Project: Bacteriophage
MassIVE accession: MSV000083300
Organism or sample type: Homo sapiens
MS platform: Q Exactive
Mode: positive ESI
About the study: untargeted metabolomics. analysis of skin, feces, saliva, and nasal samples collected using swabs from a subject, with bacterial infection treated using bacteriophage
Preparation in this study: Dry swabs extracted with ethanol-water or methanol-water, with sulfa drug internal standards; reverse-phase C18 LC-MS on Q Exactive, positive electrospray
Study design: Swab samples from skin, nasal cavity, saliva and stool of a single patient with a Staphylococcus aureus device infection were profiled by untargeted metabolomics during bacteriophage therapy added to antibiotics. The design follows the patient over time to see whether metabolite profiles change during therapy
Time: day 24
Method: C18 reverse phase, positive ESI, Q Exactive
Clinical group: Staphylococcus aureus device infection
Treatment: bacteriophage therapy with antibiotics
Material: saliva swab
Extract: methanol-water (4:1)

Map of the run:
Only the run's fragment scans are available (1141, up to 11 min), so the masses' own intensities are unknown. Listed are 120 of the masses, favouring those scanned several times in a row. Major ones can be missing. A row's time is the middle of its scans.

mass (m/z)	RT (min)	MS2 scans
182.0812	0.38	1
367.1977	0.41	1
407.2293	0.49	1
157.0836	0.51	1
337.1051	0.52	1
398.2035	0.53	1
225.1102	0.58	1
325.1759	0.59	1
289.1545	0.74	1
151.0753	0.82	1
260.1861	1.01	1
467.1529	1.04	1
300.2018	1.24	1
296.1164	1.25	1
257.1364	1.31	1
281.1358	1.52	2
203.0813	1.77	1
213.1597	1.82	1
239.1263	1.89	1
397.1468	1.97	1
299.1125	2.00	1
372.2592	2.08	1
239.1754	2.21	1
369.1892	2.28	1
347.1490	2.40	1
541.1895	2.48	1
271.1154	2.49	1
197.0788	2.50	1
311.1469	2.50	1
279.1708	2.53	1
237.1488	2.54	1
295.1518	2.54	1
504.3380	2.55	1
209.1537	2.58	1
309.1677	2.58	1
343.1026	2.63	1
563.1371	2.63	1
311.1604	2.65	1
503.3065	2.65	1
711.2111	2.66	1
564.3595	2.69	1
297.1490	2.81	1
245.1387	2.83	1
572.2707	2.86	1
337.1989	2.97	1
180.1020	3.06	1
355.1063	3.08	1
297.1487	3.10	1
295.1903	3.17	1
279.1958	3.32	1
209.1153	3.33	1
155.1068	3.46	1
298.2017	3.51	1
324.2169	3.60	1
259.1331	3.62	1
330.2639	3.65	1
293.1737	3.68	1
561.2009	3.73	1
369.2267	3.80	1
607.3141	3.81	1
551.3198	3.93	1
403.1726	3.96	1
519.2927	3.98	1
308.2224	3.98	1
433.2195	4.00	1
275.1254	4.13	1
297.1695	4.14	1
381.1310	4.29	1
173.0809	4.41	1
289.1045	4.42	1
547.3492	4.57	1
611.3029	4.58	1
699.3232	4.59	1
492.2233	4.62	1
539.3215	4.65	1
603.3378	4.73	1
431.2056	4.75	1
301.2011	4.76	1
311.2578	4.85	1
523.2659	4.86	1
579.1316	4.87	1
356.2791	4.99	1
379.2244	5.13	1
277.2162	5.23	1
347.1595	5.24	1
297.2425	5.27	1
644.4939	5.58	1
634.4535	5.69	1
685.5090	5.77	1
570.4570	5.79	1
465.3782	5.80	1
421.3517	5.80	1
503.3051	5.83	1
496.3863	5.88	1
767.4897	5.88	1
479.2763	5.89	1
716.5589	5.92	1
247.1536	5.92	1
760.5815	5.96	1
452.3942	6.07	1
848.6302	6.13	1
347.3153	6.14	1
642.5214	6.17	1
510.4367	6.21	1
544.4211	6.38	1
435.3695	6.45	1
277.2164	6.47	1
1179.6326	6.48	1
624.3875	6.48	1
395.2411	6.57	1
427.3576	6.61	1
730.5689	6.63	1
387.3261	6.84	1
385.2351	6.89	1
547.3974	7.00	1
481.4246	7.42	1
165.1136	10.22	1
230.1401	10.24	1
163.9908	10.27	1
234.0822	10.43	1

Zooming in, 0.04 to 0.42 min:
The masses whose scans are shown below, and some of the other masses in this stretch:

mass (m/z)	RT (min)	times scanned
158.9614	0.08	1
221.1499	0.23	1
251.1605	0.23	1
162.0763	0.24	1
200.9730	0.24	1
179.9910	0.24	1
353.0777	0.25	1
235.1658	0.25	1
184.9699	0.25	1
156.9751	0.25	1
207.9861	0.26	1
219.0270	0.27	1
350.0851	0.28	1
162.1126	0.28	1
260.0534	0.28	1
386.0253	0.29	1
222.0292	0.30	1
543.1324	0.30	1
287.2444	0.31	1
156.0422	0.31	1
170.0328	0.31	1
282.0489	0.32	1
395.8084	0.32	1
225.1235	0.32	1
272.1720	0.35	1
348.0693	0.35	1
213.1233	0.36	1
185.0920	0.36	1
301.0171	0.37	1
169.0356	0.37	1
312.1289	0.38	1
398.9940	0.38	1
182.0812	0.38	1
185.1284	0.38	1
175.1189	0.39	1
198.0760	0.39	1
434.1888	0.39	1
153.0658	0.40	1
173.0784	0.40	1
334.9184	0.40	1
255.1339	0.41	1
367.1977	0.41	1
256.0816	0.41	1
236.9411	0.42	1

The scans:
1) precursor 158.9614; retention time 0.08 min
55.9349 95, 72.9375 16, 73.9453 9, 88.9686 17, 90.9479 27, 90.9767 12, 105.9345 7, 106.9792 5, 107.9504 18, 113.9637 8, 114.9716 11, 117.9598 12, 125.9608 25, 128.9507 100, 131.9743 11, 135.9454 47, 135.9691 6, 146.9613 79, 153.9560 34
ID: Reads as salt cluster ion.

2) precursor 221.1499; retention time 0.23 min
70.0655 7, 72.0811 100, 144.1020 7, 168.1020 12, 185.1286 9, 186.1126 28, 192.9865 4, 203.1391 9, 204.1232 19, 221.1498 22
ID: Likely formula C9H20N2O4 ([M+H]+, ion C9H21N2O4+). Class: Organooxygen compounds.
Ranked candidates for C9H20N2O4 [M+H]+: NCCCCNCC(=O)C(O)C(O)CO (in silico), p=0.18; 2-(4-aminobutylamino)oxane-3,4,5-triol, NCCCCNC1OCC(O)C(O)C1O, p=0.07; not listed, p=0.75
Peaks: 70.0655 C4H8N+; 72.0811 C4H10N+; 144.1020 C7H14NO2+; 168.1020 C9H14NO2+; 185.1286 C9H17N2O2+; 186.1126 C9H16NO3+; 203.1391 C9H19N2O3+; 204.1232 C9H18NO4+; 221.1498 precursor

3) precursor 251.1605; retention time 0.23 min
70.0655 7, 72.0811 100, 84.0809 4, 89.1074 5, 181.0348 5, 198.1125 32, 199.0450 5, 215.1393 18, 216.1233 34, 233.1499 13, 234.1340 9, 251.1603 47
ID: Likely formula C10H22N2O5 ([M+H]+, ion C10H23N2O5+). Class: Organooxygen compounds.
Ranked candidates for C10H22N2O5 [M+H]+: NCCCCNCC(=O)C(O)C(O)C(O)CO (in silico), p=0.05; NCCCCNC1C(O)OC(CO)C(O)C1O (in silico), p=0.04; NCCCCNCC1(O)OC(CO)C(O)C1O (in silico), p=0.04; NCCCCNC(C=O)C(O)C(O)C(O)CO (in silico), p=0.03; not listed, p=0.84
Peaks: 70.0655 C4H8N+; 72.0811 C4H10N+; 84.0809 C5H10N+; 89.1074 C4H13N2+; 198.1125 C10H16NO3+; 215.1393 C10H19N2O3+; 216.1233 C10H18NO4+; 233.1499 C10H21N2O4+; 234.1340 C10H20NO5+; 251.1603 precursor

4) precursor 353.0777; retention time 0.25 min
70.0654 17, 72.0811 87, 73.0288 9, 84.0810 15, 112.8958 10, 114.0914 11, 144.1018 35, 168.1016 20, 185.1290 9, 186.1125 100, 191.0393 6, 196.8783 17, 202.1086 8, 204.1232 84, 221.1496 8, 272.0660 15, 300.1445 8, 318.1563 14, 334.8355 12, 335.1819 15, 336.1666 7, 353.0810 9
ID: Small ions: 144.1018 C7H14NO2+, 114.0914 C6H12NO+, 84.0810 C5H10N+, 73.0288 C3H5O2+, 72.0811 C4H10N+, 70.0654 C4H8N+. Often a marker: 84.0810 (lysine or pipecolate immonium), 70.0654 (proline immonium); isomers are possible. Formula candidates: C13H18N2NaO6S+ 0.12. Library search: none.

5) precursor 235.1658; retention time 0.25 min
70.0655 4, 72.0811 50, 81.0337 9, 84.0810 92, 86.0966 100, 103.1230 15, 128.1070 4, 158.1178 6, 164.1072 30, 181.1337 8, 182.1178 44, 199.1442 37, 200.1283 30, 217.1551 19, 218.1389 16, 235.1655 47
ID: Likely formula C10H22N2O4 ([M+H]+, ion C10H23N2O4+). Class: Organooxygen compounds.
Ranked candidates for C10H22N2O4 [M+H]+: 1-(5-aminopentylamino)-3,4,5-trihydroxypentan-2-one, NCCCCCNCC(=O)C(O)C(O)CO, p=0.39; NCCCCCNCC1OC(O)C(O)C1O (in silico), p=0.03; not listed, p=0.58
Peaks: 70.0655 C4H8N+; 72.0811 C4H10N+; 81.0337 C5H5O+; 84.0810 C5H10N+; 86.0966 C5H12N+; 103.1230 C5H15N2+; 128.1070 C7H14NO+; 158.1178 C8H16NO2+; 164.1072 C10H14NO+; 181.1337 C10H17N2O+; 182.1178 C10H16NO2+; 199.1442 C10H19N2O2+; 200.1283 C10H18NO3+; 217.1551 C10H21N2O3+; 218.1389 C10H20NO4+; 235.1655 precursor

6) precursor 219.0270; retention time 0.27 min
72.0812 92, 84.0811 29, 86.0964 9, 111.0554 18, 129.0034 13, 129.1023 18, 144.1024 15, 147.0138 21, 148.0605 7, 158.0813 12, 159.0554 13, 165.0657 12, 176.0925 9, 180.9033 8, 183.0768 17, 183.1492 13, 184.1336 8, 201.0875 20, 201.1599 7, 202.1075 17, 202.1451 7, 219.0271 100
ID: Small ions: 111.0554 C5H7N2O+. No formula scored well. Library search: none.

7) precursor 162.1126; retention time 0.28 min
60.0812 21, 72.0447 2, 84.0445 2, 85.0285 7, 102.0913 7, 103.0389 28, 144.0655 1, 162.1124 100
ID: The ion is C7H16NO3+.
Peaks: 60.0812 C3H10N+; 72.0447 C3H6NO+; 84.0445 C4H6NO+; 85.0285 C4H5O2+; 102.0913 C5H12NO+; 103.0389 C4H7O3+; 162.1124 precursor

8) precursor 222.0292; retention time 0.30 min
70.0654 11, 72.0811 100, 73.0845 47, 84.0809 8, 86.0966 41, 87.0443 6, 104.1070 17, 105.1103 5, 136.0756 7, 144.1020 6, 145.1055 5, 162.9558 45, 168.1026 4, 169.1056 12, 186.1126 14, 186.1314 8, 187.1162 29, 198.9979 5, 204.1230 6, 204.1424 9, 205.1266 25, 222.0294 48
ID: [M+K]+ of C5H14NO4P, probably Phosphocholine, C[N+](C)(C)CCOP(=O)([O-])O. This scan alone may not settle the call.
Ranked candidates for C5H14NO4P [M+K]+: Phosphocholine, C[N+](C)(C)CCOP(=O)([O-])O, p=0.88; not listed, p=0.12
Peaks: 70.0654 C4H8N+; 72.0811 C4H10N+; 84.0809 C5H10N+; 86.0966 C5H12N+; 104.1070 C5H14NO+ choline; 162.9558 C2H5KO4P+; 222.0294 precursor

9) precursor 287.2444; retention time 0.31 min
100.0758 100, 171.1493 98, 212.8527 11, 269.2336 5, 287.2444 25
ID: [M+H]+ of C14H30N4O2, probably N1,N12-Diacetylspermine, CC(=O)NCCCNCCCCNCCCNC(C)=O. Class: Carboximidic acids and derivatives.
Ranked candidates for C14H30N4O2 [M+H]+: N1,N12-Diacetylspermine, CC(=O)NCCCNCCCCNCCCNC(C)=O, p=0.73; not listed, p=0.27
Peaks: 100.0758 C5H10NO+ (piece *CCCNC(C)=O); 171.1493 C9H19N2O+ (piece *CCCCNCCCNC(C)=O); 269.2336 C14H29N4O+; 287.2444 precursor

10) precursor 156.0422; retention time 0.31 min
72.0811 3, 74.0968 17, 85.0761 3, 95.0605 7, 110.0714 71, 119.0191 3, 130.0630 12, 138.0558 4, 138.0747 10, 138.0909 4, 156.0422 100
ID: Tentative composition C3H11NO4P+. This spectrum alone may not be enough to confirm it.

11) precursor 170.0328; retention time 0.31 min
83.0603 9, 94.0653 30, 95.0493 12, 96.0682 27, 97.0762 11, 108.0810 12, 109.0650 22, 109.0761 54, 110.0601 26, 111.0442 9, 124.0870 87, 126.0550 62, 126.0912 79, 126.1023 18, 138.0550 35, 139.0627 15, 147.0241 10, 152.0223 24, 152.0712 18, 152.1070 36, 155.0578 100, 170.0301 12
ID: Precursor loses H2O to 152.0223. No formula scored well. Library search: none.

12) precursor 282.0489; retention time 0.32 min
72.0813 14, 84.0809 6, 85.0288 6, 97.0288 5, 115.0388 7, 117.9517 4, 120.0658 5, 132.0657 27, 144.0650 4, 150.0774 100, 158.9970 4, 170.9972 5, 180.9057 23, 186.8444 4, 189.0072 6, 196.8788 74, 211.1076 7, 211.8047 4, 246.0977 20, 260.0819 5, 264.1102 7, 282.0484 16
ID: Small ions: 150.0774 C6H8N5+, 132.0657 C5H10NO3+, 120.0658 C4H10NO3+, 115.0388 C5H7O3+, 97.0288 C5H5O2+, 85.0288 C4H5O2+, 72.0813 C4H10N+. No formula scored well. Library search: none.

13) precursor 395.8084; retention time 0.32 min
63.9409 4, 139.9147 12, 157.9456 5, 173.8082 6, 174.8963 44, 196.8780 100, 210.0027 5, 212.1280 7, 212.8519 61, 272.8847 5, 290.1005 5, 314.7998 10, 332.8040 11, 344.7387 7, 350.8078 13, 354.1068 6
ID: Reads as inorganic or metal-containing ion.

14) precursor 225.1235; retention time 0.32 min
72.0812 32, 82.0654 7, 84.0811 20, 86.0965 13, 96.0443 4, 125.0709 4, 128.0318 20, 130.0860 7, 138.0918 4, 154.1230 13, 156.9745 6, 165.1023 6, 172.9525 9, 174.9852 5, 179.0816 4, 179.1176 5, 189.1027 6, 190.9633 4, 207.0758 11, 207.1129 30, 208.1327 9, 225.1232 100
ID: The ion is C11H17N2O3+.
Peaks: 72.0812 C4H10N+; 82.0654 C5H8N+; 84.0811 C5H10N+; 86.0965 C5H12N+; 96.0443 C5H6NO+; 125.0709 C6H9N2O+; 130.0860 C6H12NO2+; 138.0918 C8H12NO+; 154.1230 C9H16NO+; 165.1023 C9H13N2O+; 179.0816 C9H11N2O2+; 179.1176 C10H15N2O+; 189.1027 C11H13N2O+; 207.1129 C11H15N2O2+; 225.1232 precursor

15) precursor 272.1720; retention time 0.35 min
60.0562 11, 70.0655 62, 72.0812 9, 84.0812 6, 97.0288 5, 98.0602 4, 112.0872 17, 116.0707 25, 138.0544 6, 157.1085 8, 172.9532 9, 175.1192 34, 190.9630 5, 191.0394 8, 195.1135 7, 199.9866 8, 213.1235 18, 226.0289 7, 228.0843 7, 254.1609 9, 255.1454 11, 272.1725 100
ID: Formula C11H21N5O3, ion [M+H]+. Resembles Prolylarginine (N=C(N)NCCCC(NC(=O)C1CCCN1)C(=O)O) but not peak for peak; possibly an isomer. Compound class: Organic acids and derivatives > Carboxylic acids and derivatives.
Peaks: 70.0655 C4H8N+; 72.0812 C4H10N+; 84.0812 C5H10N+; 98.0602 C5H8NO+; 112.0872 C5H10N3+; 116.0707 C5H10NO2+; 157.1085 C6H13N4O+; 175.1192 C6H15N4O2+; 195.1135 C10H15N2O2+; 213.1235 C10H17N2O3+; 254.1609 C11H20N5O2+; 255.1454 C11H19N4O3+; 272.1725 precursor

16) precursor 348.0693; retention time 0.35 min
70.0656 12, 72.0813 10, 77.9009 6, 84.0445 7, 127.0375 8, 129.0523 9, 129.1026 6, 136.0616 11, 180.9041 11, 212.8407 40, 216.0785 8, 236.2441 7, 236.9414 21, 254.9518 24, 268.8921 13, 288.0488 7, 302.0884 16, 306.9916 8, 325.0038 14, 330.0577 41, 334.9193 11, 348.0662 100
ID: Reads as inorganic or metal-containing ion. This scan alone may not settle the call.

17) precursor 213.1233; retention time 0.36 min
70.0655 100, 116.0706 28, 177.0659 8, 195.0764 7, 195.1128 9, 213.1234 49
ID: The ion is C10H17N2O3+. Class: Carboxylic acids and derivatives.
Peaks: 70.0655 C4H8N+; 116.0706 C5H10NO2+; 195.1128 C10H15N2O2+; 213.1234 precursor

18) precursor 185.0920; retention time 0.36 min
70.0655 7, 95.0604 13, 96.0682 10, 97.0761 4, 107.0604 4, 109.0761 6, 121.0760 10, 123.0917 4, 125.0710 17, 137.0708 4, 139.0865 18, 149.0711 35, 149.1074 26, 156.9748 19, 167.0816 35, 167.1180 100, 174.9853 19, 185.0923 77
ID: Likely formula C8H12N2O3 ([M+H]+, ion C8H13N2O3+).

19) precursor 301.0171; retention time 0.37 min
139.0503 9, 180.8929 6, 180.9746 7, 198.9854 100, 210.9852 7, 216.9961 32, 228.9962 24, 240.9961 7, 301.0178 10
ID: Reads as inorganic or metal-containing ion. This scan alone may not settle the call.

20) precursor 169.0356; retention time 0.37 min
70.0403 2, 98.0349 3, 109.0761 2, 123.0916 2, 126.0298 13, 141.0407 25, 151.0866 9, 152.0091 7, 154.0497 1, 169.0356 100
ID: [M+H]+ of C5H4N4O3, probably Uric acid, O=c1[nH]c(=O)c2[nH]c(O)nc2[nH]1. Class: Imidazopyrimidines.
Ranked candidates for C5H4N4O3 [M+H]+: Uric acid, O=c1[nH]c(=O)c2[nH]c(O)nc2[nH]1, p=0.88; 2,4-dihydro-1H-pyrazolo[4,3-d]pyrimidine-3,5,7-trione, O=c1[nH]c(=O)c2[nH][nH]c(=O)c2[nH]1, p=0.04; not listed, p=0.08
Peaks: 98.0349 C3H4N3O+; 126.0298 C4H4N3O2+; 141.0407 C4H5N4O2+; 169.0356 precursor

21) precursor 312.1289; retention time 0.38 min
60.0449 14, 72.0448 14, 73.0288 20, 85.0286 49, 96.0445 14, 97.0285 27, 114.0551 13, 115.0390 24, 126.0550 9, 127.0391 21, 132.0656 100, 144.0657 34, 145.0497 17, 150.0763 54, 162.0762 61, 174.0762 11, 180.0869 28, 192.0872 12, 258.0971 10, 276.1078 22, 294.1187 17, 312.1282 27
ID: Likely formula C11H21NO9 ([M+H]+, ion C11H22NO9+). Class: Organooxygen compounds.
Ranked candidates for C11H21NO9 [M+H]+: OCC1OC(O)C(NC2OCC(O)C(O)C2O)C(O)C1O (in silico), p=0.06; OCC1OC(NC2OCC(O)C(O)C2O)C(O)C(O)C1O (in silico), p=0.04; not listed, p=0.90
Peaks: 60.0449 C2H6NO+; 72.0448 C3H6NO+; 73.0288 C3H5O2+; 85.0286 C4H5O2+; 96.0445 C5H6NO+; 97.0285 C5H5O2+; 114.0551 C5H8NO2+; 115.0390 C5H7O3+; 126.0550 C6H8NO2+; 127.0391 C6H7O3+; 132.0656 C5H10NO3+; 144.0657 C6H10NO3+; 145.0497 C6H9O4+; 150.0763 C5H12NO4+; 162.0762 C6H12NO4+; 174.0762 C7H12NO4+; 180.0869 C6H14NO5+; 192.0872 C7H14NO5+; 258.0971 C11H16NO6+; 276.1078 C11H18NO7+; 294.1187 C11H20NO8+; 312.1282 precursor

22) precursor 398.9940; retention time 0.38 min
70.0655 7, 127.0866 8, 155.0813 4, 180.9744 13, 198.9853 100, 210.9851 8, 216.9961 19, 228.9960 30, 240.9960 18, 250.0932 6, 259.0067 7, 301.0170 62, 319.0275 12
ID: Precursor loses HPO3 to 319.0275, H3PO4 to 301.0170. Small ions: 127.0866 C6H11N2O+, 70.0655 C4H8N+. No formula scored well. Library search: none.

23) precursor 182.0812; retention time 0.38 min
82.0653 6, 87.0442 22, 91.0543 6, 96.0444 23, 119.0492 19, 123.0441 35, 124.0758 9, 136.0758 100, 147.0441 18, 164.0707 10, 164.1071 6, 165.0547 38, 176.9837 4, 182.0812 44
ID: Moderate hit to Tyrosine, NC(Cc1ccc(O)cc1)C(=O)O; C9H11NO3 as [M+H]+. The formula is firmer than the structure. (Carboxylic acids and derivatives).
Peaks: 91.0543 C7H7+; 119.0492 C8H7O+; 123.0441 C7H7O2+; 136.0758 C8H10NO+; 147.0441 C9H7O2+; 165.0547 C9H9O3+; 182.0812 precursor

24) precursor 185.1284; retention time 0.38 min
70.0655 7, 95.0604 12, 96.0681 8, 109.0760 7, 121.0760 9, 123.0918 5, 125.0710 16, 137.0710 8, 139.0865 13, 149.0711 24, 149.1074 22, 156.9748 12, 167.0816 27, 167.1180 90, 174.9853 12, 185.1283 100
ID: The ion is C9H17N2O2+.
Peaks: 70.0655 C4H8N+; 95.0604 C5H7N2+; 109.0760 C6H9N2+; 121.0760 C7H9N2+; 123.0918 C7H11N2+; 125.0710 C6H9N2O+; 137.0710 C7H9N2O+; 139.0865 C7H11N2O+; 149.1074 C9H13N2+; 167.1180 C9H15N2O+; 185.1283 precursor

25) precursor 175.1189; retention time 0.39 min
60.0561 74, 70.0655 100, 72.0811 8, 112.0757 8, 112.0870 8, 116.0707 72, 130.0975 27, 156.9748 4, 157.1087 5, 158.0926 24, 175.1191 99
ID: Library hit: Arginine; C6H14N4O2; [M+H]+; N=C(N)NCCCC(N)C(=O)O. (Organic acids and derivatives > Carboxylic acids and derivatives).
Peaks: 70.0655 C4H8N+; 72.0811 C4H10N+; 112.0870 C5H10N3+; 116.0707 C5H10NO2+ (piece *CCCC(N)C(=O)O); 130.0975 C5H12N3O+; 157.1087 C6H13N4O+; 158.0926 C6H12N3O2+; 175.1191 precursor

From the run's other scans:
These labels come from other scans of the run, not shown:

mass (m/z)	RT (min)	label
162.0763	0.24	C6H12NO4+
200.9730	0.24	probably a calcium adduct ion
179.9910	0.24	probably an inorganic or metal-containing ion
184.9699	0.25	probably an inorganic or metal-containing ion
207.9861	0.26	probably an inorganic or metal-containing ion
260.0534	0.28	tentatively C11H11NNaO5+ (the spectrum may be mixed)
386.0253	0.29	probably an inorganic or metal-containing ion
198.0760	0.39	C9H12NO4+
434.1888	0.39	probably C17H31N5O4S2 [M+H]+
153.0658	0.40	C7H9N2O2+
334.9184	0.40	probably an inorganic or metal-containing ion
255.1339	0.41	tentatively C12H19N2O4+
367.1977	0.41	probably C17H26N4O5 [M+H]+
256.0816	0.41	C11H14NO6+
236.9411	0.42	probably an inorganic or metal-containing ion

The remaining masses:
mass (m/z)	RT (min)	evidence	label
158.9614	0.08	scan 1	probably a salt cluster ion
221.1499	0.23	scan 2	probably C9H20N2O4 [M+H]+
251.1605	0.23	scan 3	probably C10H22N2O5 [M+H]+
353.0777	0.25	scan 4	no label
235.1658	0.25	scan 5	probably C10H22N2O4 [M+H]+
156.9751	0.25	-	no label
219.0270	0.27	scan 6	no label
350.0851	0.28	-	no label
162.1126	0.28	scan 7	C7H16NO3+
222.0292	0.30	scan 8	likely Phosphocholine, C5H14NO4P [M+K]+
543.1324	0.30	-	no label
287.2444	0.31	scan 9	likely N1,N12-Diacetylspermine, C14H30N4O2 [M+H]+
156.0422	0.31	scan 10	tentatively C3H11NO4P+
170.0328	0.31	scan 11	no label
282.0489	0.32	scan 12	no label
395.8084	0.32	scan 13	probably an inorganic or metal-containing ion
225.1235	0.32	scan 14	C11H17N2O3+
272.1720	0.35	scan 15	tentatively Prolylarginine or an isomer, C11H21N5O3 [M+H]+
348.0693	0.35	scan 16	probably an inorganic or metal-containing ion
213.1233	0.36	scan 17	C10H17N2O3+
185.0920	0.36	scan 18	probably C8H12N2O3 [M+H]+
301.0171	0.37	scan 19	probably an inorganic or metal-containing ion
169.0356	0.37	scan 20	likely Uric acid, C5H4N4O3 [M+H]+
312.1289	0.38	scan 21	probably C11H21NO9 [M+H]+
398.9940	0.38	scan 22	no label
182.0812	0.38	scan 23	tentatively Tyrosine or an isomer, C9H11NO3 [M+H]+
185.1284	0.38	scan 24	C9H17N2O2+
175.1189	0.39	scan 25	putatively Arginine, C6H14N4O2 [M+H]+
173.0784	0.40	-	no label